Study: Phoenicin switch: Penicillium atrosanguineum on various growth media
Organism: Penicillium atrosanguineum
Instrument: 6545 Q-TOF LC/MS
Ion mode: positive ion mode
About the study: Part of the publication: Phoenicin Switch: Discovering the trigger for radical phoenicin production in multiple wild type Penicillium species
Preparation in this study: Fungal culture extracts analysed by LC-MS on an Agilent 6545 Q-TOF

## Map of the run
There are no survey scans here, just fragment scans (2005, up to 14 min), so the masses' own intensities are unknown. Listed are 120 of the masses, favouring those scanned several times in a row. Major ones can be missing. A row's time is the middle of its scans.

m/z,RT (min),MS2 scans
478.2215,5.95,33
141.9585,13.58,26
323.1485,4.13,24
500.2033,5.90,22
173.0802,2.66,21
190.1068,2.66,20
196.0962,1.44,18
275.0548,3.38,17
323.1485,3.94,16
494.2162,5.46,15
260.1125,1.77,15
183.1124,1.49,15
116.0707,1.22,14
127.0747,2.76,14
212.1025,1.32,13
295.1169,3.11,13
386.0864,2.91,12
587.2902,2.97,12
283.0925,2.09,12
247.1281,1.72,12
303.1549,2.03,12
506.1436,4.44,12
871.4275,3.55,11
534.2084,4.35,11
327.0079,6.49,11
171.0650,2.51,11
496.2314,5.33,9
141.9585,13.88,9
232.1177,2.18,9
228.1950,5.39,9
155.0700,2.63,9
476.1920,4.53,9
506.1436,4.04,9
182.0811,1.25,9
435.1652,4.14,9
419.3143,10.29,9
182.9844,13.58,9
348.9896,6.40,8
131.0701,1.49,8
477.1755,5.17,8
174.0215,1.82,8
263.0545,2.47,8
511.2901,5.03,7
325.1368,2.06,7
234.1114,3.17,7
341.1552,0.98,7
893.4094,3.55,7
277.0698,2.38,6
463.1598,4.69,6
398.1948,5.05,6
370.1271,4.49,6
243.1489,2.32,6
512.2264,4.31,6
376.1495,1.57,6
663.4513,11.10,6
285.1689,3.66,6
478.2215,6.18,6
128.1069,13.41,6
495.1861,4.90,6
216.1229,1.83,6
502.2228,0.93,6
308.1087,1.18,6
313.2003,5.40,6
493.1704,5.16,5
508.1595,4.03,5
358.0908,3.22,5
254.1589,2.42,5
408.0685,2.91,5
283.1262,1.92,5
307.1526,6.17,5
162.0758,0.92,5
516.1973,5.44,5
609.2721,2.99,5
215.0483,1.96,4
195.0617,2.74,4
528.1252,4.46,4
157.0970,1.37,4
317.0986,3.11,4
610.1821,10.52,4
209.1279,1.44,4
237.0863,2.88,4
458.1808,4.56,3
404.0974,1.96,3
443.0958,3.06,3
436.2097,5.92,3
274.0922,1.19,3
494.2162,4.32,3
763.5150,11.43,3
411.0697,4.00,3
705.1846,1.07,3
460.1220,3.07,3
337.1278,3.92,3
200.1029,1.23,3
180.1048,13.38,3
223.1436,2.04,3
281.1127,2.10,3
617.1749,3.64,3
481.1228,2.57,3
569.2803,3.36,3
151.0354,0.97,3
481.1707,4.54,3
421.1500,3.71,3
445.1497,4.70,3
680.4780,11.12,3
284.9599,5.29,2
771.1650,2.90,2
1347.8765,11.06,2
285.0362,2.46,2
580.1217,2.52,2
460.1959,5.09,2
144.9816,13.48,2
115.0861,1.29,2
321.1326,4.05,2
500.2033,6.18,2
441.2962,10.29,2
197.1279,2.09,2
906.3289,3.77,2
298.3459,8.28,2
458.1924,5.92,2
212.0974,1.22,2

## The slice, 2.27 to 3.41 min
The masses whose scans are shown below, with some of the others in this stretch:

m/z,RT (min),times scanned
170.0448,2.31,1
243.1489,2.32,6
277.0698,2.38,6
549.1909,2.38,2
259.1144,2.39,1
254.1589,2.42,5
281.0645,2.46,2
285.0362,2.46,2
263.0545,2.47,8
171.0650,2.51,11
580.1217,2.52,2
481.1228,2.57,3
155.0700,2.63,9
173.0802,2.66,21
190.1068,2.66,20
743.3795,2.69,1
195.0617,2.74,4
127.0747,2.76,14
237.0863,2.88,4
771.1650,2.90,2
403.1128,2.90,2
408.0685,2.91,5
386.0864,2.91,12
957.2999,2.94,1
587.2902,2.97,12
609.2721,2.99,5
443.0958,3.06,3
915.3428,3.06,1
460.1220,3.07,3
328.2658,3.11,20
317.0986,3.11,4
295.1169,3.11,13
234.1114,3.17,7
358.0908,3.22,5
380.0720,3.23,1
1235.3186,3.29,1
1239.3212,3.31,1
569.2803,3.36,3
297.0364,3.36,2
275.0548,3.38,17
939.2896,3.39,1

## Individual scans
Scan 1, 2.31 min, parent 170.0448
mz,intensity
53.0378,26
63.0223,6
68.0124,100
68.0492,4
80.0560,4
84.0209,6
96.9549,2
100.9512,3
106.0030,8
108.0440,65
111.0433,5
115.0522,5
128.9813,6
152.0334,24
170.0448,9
C7H8NO4+; most likely C7H7NO4 as [M+H]+. No structure assigned. Confidence 0.87.
Assigned peaks: 170.0448 precursor; 152.0334 C7H6NO3+ (loss of H2O); 111.0433 C6H7O2+ (loss of CHNO2); 108.0440 C6H6NO+ (loss of CH2O3); 68.0124 C3H2NO+; 63.0223 C5H3+; 53.0378 C4H5+

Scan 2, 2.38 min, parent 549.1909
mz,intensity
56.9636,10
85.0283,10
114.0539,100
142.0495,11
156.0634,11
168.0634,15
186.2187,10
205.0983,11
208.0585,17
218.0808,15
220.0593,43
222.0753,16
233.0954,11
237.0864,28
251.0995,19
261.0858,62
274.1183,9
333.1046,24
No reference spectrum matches. Formula: undetermined. Low-mass fragments fit 142.0495 C6H8NO3+, 85.0283 C4H5O2+.

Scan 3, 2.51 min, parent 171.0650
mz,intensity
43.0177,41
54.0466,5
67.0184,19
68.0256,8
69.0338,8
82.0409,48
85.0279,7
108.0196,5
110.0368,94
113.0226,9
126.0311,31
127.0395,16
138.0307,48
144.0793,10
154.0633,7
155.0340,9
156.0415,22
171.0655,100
C8H11O4+; most likely C8H10O4 as [M+H]+. No structure assigned. Confidence 0.98.
Possible structures for C8H10O4 [M+H]+ (probability): 0.23 2,3-dimethoxy-6-methylpyran-4-one, COc1oc(C)cc(=O)c1OC; 0.12 3,5-dimethoxy-2-methylpyran-4-one, COc1coc(C)c(OC)c1=O; 0.03 COc1c(C)oc(C)c(O)c1=O (in silico); 0.62 something else
Assigned peaks: 171.0655 precursor; 156.0415 C7H8O4+•; 155.0340 C7H7O4+ (loss of CH4); 138.0307 C7H6O3+•; 127.0395 C6H7O3+ (loss of C2H4O); 126.0311 C6H6O3+•; 113.0226 C5H5O3+ (loss of C3H6O); 110.0368 C6H6O2+•; 85.0279 C4H5O2+ (loss of C4H6O2); 69.0338 C4H5O+; 67.0184 C4H3O+; 43.0177 C2H3O+

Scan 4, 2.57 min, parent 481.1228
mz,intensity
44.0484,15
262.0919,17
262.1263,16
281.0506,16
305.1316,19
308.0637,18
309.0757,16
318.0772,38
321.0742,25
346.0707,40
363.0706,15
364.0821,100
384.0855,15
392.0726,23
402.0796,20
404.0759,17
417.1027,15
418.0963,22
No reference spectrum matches. Formula: undetermined.

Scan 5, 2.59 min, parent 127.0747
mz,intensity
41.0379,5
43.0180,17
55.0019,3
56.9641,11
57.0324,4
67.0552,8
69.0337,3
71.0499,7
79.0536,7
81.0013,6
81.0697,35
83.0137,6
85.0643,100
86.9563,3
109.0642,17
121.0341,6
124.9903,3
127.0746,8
C7H11O2+; most likely C7H10O2 as [M+H]+. No structure assigned. Confidence 0.94.
Assigned peaks: 127.0746 precursor; 109.0642 C7H9O+ (loss of H2O); 85.0643 C5H9O+ (loss of C2H2O); 81.0697 C6H9+ (loss of CH2O2); 79.0536 C6H7+ (loss of CH4O2); 71.0499 C4H7O+ (loss of C3H4O); 43.0180 C2H3O+ (loss of C5H8O); 41.0379 C3H5+ (loss of C4H6O2)

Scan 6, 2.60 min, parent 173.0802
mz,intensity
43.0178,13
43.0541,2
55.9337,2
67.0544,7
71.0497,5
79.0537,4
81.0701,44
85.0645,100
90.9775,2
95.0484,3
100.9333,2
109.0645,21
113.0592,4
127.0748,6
The ion is C8H13O4+. Confidence 1.00.
Assigned peaks: 127.0748 C7H11O2+ (loss of CH2O2); 113.0592 C6H9O2+ (loss of C2H4O2); 109.0645 C7H9O+ (loss of CH2O2 + H2O); 85.0645 C5H9O+ (loss of C3H4O3); 81.0701 C6H9+ (loss of C2H4O4); 79.0537 C6H7+ (loss of C2H6O4); 71.0497 C4H7O+; 67.0544 C5H7+; 43.0178 C2H3O+

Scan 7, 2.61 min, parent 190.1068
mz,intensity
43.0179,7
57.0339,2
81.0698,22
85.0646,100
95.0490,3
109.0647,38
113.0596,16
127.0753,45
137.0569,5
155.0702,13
The ion is C8H16NO4+. Confidence 1.00.
Assigned peaks: 155.0702 C8H11O3+ (loss of H2O + NH3); 127.0753 C7H11O2+ (loss of CH5NO2); 113.0596 C6H9O2+ (loss of C2H7NO2); 109.0647 C7H9O+; 85.0646 C5H9O+; 81.0698 C6H9+; 43.0179 C2H3O+

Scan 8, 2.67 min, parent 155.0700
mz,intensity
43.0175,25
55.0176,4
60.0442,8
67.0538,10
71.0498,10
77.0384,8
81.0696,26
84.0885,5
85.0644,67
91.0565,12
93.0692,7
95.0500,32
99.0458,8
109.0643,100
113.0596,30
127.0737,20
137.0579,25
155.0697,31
The ion is C8H11O3+. Confidence 0.99.
Assigned peaks: 155.0697 precursor; 113.0596 C6H9O2+ (loss of C2H2O); 109.0643 C7H9O+ (loss of CH2O2); 93.0692 C7H9+ (loss of CH2O3); 85.0644 C5H9O+ (loss of C3H2O2); 81.0696 C6H9+ (loss of C2H2O3); 77.0384 C6H5+ (loss of C2H6O3); 71.0498 C4H7O+ (loss of C4H4O2); 67.0538 C5H7+ (loss of C3H4O3); 43.0175 C2H3O+

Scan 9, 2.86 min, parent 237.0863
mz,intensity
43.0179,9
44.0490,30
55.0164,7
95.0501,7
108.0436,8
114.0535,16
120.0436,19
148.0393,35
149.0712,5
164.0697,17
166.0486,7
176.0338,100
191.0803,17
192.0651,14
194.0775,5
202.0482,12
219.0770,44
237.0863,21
The ion is C11H13N2O4+. Confidence 0.99.
Assigned peaks: 237.0863 precursor; 219.0770 C11H11N2O3+ (loss of H2O); 192.0651 C10H10NO3+ (loss of CH3NO); 191.0803 C10H11N2O2+ (loss of CH2O2); 176.0338 C9H6NO3+ (loss of C2H7NO); 164.0697 C9H10NO2+ (loss of C2H3NO2); 149.0712 C8H9N2O+ (loss of C3H4O3); 148.0393 C8H6NO2+ (loss of C3H7NO2); 120.0436 C7H6NO+; 108.0436 C6H6NO+; 44.0490 C2H6N+; 43.0179 C2H3O+

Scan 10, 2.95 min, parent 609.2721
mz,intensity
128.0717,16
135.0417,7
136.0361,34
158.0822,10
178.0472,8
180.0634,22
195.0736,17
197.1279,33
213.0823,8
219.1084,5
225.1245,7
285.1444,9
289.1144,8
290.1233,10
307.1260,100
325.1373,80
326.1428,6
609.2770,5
C26H42N4NaO11+; most likely C26H42N4O11 as [M+Na]+. No structure assigned. Confidence 0.77.
Possible structures for C26H42N4O11 [M+Na]+ (probability): 0.22 CC(=O)NC(CCCN(O)C(=O)C=C(C)CCOC(=O)C(CCCN(O)C(=O)C=C(C)CCO)NC(C)=O)C(=O)O (in silico); 0.78 something else
Assigned peaks: 609.2770 precursor; 325.1373 C13H22N2NaO6+; 307.1260 C13H20N2NaO5+; 290.1233 C12H20NO7+; 285.1444 C13H21N2O5+; 225.1245 C14H18NaO+; 219.1084 C7H15N4O4+; 213.0823 C4H13N4O6+; 197.1279 C10H17N2O2+; 195.0736 C7H12N2NaO3+; 180.0634 C7H11NNaO3+; 178.0472 C7H9NNaO3+; 136.0361 C5H7NNaO2+; 135.0417 C6H8NaO2+

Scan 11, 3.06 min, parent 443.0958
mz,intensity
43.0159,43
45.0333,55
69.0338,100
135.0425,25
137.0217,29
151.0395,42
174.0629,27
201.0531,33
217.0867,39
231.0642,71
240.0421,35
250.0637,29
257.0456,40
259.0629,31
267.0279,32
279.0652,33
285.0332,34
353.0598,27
The ion is C22H19O10+. A better scan would help confirm this.

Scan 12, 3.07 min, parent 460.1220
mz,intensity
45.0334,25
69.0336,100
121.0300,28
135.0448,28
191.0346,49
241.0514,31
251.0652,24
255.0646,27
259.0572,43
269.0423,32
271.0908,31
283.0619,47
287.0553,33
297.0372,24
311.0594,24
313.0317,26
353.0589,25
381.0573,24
The ion is C22H22NO10+. Another ion of the same compound would help confirm this.

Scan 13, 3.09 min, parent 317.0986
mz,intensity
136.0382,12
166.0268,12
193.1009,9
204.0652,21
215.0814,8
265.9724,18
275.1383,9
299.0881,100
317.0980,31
C15H18NaO6+; most likely C15H18O6 as [M+Na]+. No structure assigned. Another ion of the same compound would help confirm this. Confidence 0.91.
Assigned peaks: 317.0980 precursor; 299.0881 C15H16NaO5+ (loss of H2O); 166.0268 C8H6O4+•

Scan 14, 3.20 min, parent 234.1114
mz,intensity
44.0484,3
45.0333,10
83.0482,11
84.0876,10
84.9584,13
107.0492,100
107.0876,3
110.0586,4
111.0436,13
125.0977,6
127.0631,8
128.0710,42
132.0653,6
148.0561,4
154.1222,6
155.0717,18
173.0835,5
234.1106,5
The ion is C13H16NO3+. Confidence 0.99.
Assigned peaks: 234.1106 precursor; 155.0717 C11H9N+•; 132.0653 C5H10NO3+; 128.0710 C6H10NO2+; 111.0436 C6H7O2+; 107.0492 C7H7O+; 83.0482 C5H7O+; 45.0333 C2H5O+

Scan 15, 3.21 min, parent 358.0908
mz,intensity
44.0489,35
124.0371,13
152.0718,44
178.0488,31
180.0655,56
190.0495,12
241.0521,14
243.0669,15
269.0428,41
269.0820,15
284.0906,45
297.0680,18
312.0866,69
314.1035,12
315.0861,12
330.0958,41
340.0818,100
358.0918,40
C18H16NO7+; most likely C18H15NO7 as [M+H]+. No structure assigned. Confidence 0.89.
Assigned peaks: 358.0918 precursor; 340.0818 C18H14NO6+ (loss of H2O); 330.0958 C17H16NO6+ (loss of CO); 315.0861 C17H15O6+ (loss of HNCO); 312.0866 C17H14NO5+ (loss of CH2O2); 284.0906 C16H14NO4+ (loss of C2H2O3); 243.0669 C17H9NO+•; 190.0495 C10H8NO3+; 180.0655 C9H10NO3+; 178.0488 C9H8NO3+; 44.0489 C2H6N+

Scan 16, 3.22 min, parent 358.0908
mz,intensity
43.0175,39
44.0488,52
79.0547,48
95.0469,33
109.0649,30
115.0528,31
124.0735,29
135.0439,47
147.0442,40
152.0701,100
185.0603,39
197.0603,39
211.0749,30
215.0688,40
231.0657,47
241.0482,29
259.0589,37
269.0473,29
The ion is C18H16NO7+. A better scan would help confirm this. Confidence 0.96.
Assigned peaks: 259.0589 C14H11O5+ (loss of C4H5NO2); 241.0482 C14H9O4+; 231.0657 C13H11O4+; 211.0749 C14H11O2+; 197.0603 C13H9O2+; 185.0603 C12H9O2+; 152.0701 C8H10NO2+; 147.0442 C9H7O2+; 135.0439 C8H7O2+; 109.0649 C7H9O+; 79.0547 C6H7+; 44.0488 C2H6N+; 43.0175 C2H3O+

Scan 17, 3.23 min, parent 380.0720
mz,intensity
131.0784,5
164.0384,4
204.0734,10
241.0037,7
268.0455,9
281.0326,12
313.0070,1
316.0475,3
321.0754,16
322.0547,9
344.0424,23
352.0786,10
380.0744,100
Comes out with scan 15, and the two masses fit one molecule, C18H15NO7, as [M+H]+ there and [M+Na]+ here. The ion is then C18H15NNaO7+.

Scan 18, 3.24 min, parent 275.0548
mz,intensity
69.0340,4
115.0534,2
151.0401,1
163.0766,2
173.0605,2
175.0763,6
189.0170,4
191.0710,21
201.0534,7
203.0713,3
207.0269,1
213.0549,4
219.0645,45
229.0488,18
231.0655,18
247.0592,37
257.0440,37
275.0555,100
C14H11O6+; most likely C14H10O6 as [M+H]+. No structure assigned. Confidence 0.71.
Possible structures for C14H10O6 [M+H]+ (probability): 0.06 3,4,8,9-tetrahydroxy-1-methylbenzo[c]chromen-6-one, Cc1cc(O)c(O)c2oc(=O)c3cc(O)c(O)cc3c12; 0.04 3,4,9,10-tetrahydroxy-8-methylbenzo[c]chromen-6-one, Cc1cc2c(=O)oc3c(O)c(O)ccc3c2c(O)c1O; 0.04 1,2,3-trihydroxy-6-methoxyxanthen-9-one, COc1ccc2c(=O)c3c(O)c(O)c(O)cc3oc2c1; 0.86 something else
Assigned peaks: 275.0555 precursor; 257.0440 C14H9O5+ (loss of H2O); 247.0592 C13H11O5+ (loss of CO); 231.0655 C13H11O4+ (loss of CO2); 229.0488 C13H9O4+ (loss of CH2O2); 219.0645 C12H11O4+ (loss of C2O2); 213.0549 C13H9O3+ (loss of CH2O3); 201.0534 C12H9O3+ (loss of C2H2O3); 115.0534 C9H7+; 69.0340 C4H5O+

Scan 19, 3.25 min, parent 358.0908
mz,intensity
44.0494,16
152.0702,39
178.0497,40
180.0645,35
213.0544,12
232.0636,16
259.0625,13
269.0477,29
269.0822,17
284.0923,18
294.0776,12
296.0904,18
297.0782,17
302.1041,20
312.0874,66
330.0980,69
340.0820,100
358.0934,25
C18H16NO7+; most likely C18H15NO7 as [M+H]+. No structure assigned. Confidence 0.90.
Assigned peaks: 358.0934 precursor; 340.0820 C18H14NO6+ (loss of H2O); 296.0904 C17H14NO4+ (loss of CH2O3); 259.0625 C17H9NO2+•; 213.0544 C13H9O3+; 180.0645 C9H10NO3+; 178.0497 C9H8NO3+; 152.0702 C8H10NO2+; 44.0494 C2H6N+

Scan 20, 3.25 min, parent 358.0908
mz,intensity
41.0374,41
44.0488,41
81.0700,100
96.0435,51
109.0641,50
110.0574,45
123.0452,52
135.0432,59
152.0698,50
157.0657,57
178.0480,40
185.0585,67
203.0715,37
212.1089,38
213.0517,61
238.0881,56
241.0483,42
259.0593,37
The ion is C18H16NO7+. A better scan would help confirm this. Confidence 0.96.
Assigned peaks: 259.0593 C14H11O5+ (loss of C4H5NO2); 241.0483 C14H9O4+; 185.0585 C12H9O2+; 152.0698 C8H10NO2+; 135.0432 C8H7O2+; 109.0641 C7H9O+; 96.0435 C5H6NO+; 81.0700 C6H9+; 44.0488 C2H6N+

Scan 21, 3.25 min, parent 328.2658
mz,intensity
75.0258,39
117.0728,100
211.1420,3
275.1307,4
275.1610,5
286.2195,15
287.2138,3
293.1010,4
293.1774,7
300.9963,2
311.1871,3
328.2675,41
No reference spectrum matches. Ranked ion formulas (unconfirmed): C19H38NOS+, score 0.22. Neutral losses: C3H6 to 286.2195.

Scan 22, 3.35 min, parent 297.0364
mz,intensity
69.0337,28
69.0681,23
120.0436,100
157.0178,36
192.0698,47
Appears at about the same time as scan 18, and the two masses fit one molecule, C14H10O6, as [M+H]+ there and [M+Na]+ here. That would make the ion C14H10NaO6+.

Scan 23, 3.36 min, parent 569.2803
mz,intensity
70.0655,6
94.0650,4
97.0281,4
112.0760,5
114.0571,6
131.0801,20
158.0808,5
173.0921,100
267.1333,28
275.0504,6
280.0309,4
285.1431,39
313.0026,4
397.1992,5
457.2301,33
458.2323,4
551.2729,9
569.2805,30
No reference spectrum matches. Formula: undetermined. Low-mass fragments fit 173.0921 C7H13N2O3+, 70.0655 C4H8N+.

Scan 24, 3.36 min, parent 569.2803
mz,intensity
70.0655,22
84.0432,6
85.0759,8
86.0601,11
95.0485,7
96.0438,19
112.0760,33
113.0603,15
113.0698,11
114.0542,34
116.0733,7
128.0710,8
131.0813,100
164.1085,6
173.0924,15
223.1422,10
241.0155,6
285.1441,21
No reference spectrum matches. Formula: undetermined. Low-mass fragments fit 131.0813 C5H11N2O2+, 112.0760 C6H10NO+, 96.0438 C5H6NO+, 86.0601 C4H8NO+, 85.0759 C4H9N2+, 70.0655 C4H8N+. Commonly read as 70.0655 (proline immonium), though other structures fit.

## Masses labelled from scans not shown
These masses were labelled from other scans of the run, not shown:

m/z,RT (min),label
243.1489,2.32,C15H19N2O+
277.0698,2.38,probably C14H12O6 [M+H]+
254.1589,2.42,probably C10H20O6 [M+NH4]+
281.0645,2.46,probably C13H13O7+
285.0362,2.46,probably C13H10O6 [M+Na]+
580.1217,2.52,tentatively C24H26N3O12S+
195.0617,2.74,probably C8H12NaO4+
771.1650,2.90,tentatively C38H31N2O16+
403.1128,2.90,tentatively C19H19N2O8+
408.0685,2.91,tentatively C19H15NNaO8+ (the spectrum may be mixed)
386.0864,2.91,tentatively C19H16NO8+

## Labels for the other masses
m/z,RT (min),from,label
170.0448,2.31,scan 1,probably C7H7NO4 [M+H]+
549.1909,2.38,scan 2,unlabelled
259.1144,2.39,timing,probably [M+Na]+ of the molecule that gives 254.1589 (C10H20O6)
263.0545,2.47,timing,probably [M+H]+ of the molecule that gives 285.0362 (C13H10O6)
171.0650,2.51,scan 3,probably C8H10O4 [M+H]+
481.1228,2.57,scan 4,unlabelled
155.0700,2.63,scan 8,C8H11O3+
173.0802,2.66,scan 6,C8H13O4+
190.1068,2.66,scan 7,C8H16NO4+
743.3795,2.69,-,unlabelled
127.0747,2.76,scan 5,probably C7H10O2 [M+H]+
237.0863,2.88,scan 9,C11H13N2O4+
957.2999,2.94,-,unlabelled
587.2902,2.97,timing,probably [M+H]+ of the molecule that gives 609.2721 (C26H42N4O11)
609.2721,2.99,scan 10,probably C26H42N4O11 [M+Na]+
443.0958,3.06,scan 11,probably C22H19O10+
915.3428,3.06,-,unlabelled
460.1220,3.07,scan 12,probably C22H22NO10+
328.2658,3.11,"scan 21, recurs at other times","unlabelled (perhaps background, or a peak's tail)"
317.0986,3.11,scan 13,probably C15H18O6 [M+Na]+
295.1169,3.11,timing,probably [M+H]+ of the molecule that gives 317.0986 (C15H18O6)
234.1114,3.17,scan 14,C13H16NO3+
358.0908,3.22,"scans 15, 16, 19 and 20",probably C18H15NO7 [M+H]+
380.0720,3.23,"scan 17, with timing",probably [M+Na]+ of the molecule that gives 358.0908 (C18H15NO7)
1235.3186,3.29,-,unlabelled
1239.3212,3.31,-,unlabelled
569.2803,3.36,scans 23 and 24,unlabelled
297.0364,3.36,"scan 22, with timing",probably [M+Na]+ of the molecule that gives 275.0548 (C14H10O6)
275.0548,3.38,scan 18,probably C14H10O6 [M+H]+
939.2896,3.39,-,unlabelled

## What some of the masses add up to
- At 2.42 min, 2 masses probably come from one molecule, C10H20O6: 254.1589 [M+NH4]+ and 259.1144 [M+Na]+.
- At 2.46 min, 2 masses probably come from one molecule, C13H10O6: 285.0362 [M+Na]+ and 263.0545 [M+H]+.
- At 2.99 min, 2 masses probably come from one molecule, C26H42N4O11: 609.2721 [M+Na]+ and 587.2902 [M+H]+.
- At 3.11 min, 2 masses probably come from one molecule, C15H18O6: 317.0986 [M+Na]+ and 295.1169 [M+H]+.
- At 3.22 min, 2 masses probably come from one molecule, C18H15NO7: 358.0908 [M+H]+ and 380.0720 [M+Na]+.
- At 3.38 min, 2 masses probably come from one molecule, C14H10O6: 275.0548 [M+H]+ and 297.0364 [M+Na]+.